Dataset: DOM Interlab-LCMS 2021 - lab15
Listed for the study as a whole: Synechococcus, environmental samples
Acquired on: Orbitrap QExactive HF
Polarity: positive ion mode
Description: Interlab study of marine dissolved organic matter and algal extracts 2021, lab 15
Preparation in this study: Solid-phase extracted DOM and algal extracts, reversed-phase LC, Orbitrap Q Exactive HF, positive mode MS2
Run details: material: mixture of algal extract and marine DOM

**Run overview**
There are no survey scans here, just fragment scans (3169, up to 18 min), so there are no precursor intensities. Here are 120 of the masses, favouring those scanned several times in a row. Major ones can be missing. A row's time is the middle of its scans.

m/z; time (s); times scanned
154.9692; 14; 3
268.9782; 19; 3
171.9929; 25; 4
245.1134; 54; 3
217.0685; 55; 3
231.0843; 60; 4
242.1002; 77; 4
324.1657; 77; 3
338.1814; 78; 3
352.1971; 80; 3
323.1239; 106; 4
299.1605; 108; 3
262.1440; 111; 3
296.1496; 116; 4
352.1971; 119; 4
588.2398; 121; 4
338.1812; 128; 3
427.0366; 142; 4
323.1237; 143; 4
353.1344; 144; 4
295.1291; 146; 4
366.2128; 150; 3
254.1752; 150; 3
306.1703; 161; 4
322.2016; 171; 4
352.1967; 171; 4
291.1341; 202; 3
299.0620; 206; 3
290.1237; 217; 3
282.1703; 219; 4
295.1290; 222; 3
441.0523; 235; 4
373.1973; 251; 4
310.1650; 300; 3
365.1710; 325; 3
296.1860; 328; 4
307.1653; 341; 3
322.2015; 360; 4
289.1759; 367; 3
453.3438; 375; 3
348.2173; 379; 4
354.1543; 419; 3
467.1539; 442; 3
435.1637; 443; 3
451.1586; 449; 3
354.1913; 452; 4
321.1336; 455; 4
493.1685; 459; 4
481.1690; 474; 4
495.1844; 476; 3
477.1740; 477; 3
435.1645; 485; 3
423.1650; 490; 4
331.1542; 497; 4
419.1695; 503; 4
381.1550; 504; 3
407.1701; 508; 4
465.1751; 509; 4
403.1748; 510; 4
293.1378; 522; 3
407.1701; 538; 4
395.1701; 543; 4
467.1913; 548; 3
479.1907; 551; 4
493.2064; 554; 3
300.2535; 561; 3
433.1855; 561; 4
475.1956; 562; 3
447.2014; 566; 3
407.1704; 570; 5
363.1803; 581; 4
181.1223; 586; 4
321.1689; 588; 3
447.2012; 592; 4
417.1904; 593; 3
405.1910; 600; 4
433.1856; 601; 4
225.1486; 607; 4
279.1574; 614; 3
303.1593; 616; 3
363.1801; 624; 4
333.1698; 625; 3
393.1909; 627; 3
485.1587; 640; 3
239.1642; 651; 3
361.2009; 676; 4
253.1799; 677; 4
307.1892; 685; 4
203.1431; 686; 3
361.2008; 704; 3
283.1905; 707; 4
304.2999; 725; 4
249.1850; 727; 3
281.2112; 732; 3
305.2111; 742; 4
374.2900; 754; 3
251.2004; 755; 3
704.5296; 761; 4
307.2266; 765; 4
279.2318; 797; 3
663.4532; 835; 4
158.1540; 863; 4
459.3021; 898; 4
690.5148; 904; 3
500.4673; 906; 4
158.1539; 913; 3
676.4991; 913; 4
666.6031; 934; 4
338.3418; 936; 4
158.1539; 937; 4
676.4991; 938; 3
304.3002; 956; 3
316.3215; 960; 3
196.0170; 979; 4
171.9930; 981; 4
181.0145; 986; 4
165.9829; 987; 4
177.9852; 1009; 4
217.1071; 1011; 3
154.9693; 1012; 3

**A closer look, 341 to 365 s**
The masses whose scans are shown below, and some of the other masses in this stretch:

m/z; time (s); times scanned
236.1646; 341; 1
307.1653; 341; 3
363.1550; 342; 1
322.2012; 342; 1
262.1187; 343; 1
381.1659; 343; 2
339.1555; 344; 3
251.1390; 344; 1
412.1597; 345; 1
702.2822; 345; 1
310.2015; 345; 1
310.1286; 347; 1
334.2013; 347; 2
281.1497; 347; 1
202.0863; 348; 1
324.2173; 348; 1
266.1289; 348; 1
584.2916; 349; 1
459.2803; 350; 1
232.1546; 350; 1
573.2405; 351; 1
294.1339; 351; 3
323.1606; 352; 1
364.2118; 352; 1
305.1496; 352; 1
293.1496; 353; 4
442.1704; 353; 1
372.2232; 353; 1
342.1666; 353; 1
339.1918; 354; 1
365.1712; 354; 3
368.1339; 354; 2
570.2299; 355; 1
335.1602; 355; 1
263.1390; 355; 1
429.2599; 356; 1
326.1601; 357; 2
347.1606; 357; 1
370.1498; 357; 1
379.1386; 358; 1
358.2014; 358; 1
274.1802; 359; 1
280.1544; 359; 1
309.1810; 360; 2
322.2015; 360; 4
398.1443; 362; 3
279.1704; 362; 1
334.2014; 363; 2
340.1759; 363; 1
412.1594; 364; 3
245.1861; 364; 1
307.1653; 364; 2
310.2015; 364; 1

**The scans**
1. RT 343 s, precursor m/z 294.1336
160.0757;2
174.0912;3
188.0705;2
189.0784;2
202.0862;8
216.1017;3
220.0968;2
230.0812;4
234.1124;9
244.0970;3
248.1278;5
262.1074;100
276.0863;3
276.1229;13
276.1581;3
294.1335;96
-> Ion formula C15H20NO5+; adduct and structure open.

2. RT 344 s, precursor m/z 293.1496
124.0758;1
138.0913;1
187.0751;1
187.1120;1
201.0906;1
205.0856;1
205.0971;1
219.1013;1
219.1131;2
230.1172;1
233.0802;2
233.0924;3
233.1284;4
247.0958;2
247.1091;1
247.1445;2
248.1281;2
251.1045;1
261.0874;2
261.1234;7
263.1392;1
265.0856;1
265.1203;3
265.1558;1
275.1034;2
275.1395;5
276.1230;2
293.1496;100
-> Ion formula C15H21N2O4+; adduct and structure open.

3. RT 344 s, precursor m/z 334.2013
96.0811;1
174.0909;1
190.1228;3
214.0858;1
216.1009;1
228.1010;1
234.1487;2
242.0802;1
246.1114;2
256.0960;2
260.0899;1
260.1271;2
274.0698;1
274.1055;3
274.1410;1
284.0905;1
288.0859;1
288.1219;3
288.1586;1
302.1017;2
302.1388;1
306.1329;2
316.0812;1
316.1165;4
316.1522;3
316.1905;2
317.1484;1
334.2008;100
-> Ion formula C19H28NO4+; adduct and structure open. A better scan would help confirm this.

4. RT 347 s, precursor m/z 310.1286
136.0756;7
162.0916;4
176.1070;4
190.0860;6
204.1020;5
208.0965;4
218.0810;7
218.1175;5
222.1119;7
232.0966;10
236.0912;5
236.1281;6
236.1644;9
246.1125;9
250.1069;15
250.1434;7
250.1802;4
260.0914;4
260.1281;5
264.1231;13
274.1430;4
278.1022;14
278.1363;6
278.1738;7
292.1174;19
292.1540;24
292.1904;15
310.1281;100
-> Ion formula C15H20NO6+; adduct and structure open.

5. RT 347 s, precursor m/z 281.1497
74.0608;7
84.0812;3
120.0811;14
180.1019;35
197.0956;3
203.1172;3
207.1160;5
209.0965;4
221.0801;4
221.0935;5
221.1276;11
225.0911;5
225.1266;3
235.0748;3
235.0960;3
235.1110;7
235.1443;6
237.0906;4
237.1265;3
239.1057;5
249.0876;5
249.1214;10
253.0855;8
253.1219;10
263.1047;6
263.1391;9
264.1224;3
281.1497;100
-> Likely formula C14H20N2O4 ([M+H]+, ion C14H21N2O4+).

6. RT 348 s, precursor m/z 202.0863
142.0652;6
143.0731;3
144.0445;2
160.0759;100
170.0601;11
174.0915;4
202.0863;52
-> Ion formula C12H12NO2+; adduct and structure open. Likely class: Indoles and derivatives.

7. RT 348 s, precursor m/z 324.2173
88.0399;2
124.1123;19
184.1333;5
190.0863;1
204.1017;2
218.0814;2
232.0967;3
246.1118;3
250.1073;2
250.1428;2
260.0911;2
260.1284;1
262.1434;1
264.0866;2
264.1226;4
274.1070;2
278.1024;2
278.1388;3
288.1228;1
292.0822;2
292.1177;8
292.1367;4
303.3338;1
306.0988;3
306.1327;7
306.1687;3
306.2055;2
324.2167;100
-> Likely formula C18H29NO4 ([M+H]+, ion C18H30NO4+).

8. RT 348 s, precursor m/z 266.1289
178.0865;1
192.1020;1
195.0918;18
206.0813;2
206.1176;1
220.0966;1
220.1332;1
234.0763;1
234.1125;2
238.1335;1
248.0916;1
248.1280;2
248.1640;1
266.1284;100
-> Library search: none. Tentative formulas, best first: C16H16N3O+, score 0.30.

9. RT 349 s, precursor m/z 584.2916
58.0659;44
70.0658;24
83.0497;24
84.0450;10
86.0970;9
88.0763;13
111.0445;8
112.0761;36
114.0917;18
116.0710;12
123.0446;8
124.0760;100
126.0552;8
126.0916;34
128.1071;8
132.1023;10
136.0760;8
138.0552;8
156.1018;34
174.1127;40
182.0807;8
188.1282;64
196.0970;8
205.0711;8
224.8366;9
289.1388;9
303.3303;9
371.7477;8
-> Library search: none. Formula: undetermined. Small ions: 174.1127 C8H16NO3+, 126.0916 C7H12NO+, 124.0760 C7H10NO+, 112.0761 C6H10NO+, 83.0497 C5H7O+.

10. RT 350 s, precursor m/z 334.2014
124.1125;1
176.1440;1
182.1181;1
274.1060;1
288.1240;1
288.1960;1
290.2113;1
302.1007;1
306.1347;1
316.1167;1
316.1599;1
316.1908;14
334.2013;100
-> Likely formula C19H27NO4 ([M+H]+, ion C19H28NO4+).
Candidates for C19H27NO4 [M+H]+, with the chance of each: Drotebanol, COc1ccc2c(c1OC)C13CCN(C)C(C2)C1(O)CCC(O)C3, p=0.47; CC1CN2C(=O)C3CCCC4(O)C(O)CCC45C(=O)C1CC2C35C, p=0.04; O=C1CC2C3CCC4CCN5CCC4(C3CCC2(C(=O)O)C1)C5O (in silico), p=0.03; other, p=0.46

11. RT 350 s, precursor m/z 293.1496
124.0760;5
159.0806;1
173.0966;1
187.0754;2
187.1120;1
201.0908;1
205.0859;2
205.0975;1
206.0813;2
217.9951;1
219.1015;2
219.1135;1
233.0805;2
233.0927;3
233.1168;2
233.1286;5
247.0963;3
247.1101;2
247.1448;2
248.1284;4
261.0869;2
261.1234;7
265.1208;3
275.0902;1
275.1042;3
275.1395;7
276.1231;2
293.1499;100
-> Ion formula C15H21N2O4+; adduct and structure open.

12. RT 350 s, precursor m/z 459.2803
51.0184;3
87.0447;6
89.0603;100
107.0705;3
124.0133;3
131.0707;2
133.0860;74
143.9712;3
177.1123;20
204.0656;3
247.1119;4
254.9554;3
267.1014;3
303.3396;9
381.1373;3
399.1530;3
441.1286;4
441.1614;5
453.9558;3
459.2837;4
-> Likely decaethylene glycol, OCCOCCOCCOCCOCCOCCOCCOCCOCCOCCO (C20H42O11, [M+H]+). Likely class: Organooxygen compounds.
Candidates for C20H42O11 [M+H]+, with the chance of each: decaethylene glycol, OCCOCCOCCOCCOCCOCCOCCOCCOCCOCCO, p=0.89; other, p=0.11

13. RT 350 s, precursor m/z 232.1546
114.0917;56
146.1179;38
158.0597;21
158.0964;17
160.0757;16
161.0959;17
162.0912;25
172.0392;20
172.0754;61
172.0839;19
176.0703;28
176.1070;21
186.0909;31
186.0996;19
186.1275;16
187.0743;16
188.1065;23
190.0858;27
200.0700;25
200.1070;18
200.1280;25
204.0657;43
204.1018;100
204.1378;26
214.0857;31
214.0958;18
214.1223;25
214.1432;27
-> Best ion formula, uncertain: C11H22NO4+.

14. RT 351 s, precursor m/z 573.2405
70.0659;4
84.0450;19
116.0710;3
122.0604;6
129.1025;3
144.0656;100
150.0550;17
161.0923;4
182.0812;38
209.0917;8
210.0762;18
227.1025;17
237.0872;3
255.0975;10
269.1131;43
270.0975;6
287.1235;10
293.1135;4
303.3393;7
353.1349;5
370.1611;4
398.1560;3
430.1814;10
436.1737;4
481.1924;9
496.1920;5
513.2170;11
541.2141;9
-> Ion formula C24H37N4O12+; adduct and structure open. Likely class: Carboxylic acids and derivatives.

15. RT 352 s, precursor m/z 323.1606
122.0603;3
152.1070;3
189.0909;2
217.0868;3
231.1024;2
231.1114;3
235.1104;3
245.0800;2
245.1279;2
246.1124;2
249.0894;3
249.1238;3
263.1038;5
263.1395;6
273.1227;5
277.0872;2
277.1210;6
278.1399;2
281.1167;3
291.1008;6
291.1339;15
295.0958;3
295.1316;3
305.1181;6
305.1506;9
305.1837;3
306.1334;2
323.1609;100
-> Ion formula C16H23N2O5+; adduct and structure open.

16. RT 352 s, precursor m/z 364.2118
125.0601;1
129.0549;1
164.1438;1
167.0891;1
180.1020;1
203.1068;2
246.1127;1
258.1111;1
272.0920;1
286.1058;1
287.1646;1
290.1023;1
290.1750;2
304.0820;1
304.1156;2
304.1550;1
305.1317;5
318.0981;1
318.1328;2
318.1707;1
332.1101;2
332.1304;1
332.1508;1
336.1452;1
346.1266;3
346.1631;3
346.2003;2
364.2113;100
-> Best ion formula, uncertain: C20H30NO5+.

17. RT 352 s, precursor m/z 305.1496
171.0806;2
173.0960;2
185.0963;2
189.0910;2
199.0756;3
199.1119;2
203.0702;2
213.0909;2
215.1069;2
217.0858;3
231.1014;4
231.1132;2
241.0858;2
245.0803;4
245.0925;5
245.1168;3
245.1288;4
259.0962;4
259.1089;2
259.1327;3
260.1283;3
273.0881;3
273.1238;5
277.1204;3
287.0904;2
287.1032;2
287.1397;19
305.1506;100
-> Best ion formula, uncertain: C16H21N2O4+.

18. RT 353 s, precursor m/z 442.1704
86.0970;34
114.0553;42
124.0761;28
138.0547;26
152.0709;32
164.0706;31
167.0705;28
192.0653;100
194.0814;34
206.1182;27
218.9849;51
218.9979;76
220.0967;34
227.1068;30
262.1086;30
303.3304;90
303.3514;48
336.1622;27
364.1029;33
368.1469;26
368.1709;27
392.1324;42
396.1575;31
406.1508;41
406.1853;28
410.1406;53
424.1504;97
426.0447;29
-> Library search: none. Formula: undetermined. Precursor loses 2 H2O to 406.1508, C2H2O3 to 368.1709, C6H12O6 to 262.1086. Small ions: 152.0709 C8H10NO2+, 124.0761 C7H10NO+, 114.0553 C5H8NO2+, 86.0970 C5H12N+. Commonly read as 86.0970 (leucine or isoleucine immonium), though other structures fit.

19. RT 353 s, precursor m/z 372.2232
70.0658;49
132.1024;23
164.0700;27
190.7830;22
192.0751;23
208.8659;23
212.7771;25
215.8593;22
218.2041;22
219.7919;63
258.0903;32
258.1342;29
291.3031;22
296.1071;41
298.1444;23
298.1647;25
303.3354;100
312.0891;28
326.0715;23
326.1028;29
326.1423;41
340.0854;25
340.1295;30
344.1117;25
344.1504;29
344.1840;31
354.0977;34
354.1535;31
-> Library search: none. Formula: undetermined. Small ions: 132.1024 C6H14NO2+, 70.0658 C4H8N+. Commonly read as 70.0658 (proline immonium), though other structures fit.

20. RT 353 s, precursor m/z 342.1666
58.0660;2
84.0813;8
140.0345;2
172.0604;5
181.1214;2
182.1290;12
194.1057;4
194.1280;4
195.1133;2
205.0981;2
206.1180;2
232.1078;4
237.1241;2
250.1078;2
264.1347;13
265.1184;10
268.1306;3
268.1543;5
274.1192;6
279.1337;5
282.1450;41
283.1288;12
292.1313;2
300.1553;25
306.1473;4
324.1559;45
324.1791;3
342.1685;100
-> Best ion formula, uncertain: C15H24N3O6+.

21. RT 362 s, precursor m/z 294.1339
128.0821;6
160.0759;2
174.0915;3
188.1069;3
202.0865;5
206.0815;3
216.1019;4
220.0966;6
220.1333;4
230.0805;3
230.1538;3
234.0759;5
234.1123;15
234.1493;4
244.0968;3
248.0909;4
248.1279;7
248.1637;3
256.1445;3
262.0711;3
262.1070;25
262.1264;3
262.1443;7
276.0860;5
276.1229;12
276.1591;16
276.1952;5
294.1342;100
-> Ion formula C15H20NO5+; adduct and structure open.

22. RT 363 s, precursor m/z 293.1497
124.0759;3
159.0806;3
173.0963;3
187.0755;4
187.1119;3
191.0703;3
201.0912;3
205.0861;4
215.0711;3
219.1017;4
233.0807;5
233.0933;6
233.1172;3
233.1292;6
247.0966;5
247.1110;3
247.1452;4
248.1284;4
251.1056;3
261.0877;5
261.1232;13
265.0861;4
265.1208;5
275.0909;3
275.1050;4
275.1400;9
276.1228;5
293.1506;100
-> Likely formula C15H20N2O4 ([M+H]+, ion C15H21N2O4+).

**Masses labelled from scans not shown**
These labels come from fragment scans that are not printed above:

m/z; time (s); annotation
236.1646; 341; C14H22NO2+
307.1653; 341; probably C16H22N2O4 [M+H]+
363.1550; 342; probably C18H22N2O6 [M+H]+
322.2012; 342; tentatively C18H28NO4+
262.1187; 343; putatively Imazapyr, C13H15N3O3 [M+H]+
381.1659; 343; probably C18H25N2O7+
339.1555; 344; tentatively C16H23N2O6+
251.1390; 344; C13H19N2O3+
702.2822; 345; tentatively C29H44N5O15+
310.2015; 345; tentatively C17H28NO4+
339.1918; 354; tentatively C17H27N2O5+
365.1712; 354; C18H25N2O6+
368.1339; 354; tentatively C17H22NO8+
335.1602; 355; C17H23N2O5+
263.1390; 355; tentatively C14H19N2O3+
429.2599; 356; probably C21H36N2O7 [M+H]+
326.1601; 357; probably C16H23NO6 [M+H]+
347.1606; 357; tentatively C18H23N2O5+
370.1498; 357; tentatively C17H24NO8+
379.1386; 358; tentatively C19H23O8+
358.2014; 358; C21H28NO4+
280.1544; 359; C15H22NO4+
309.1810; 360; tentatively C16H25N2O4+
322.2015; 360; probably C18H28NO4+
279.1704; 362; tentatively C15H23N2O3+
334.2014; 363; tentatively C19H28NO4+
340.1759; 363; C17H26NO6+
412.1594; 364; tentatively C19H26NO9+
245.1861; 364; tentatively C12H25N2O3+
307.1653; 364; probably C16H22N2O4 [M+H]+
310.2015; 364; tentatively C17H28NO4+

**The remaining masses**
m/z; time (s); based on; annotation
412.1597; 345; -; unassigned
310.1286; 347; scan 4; probably C15H20NO6+
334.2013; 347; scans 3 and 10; probably C19H27NO4 [M+H]+
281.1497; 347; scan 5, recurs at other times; probably C14H20N2O4 [M+H]+ (perhaps background, or a peak's tail)
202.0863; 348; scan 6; C12H12NO2+
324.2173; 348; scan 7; probably C18H29NO4 [M+H]+
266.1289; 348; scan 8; unassigned
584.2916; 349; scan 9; unassigned
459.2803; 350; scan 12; likely decaethylene glycol, C20H42O11 [M+H]+, usually a lab contaminant
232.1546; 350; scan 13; tentatively C11H22NO4+
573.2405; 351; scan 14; C24H37N4O12+
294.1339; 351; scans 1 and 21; C15H20NO5+
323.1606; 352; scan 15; C16H23N2O5+
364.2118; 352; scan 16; tentatively C20H30NO5+
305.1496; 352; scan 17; tentatively C16H21N2O4+
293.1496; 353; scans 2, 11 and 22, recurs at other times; probably C15H20N2O4 [M+H]+ (perhaps background, or a peak's tail)
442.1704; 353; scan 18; unassigned
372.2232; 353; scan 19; unassigned
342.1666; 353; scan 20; tentatively C15H24N3O6+
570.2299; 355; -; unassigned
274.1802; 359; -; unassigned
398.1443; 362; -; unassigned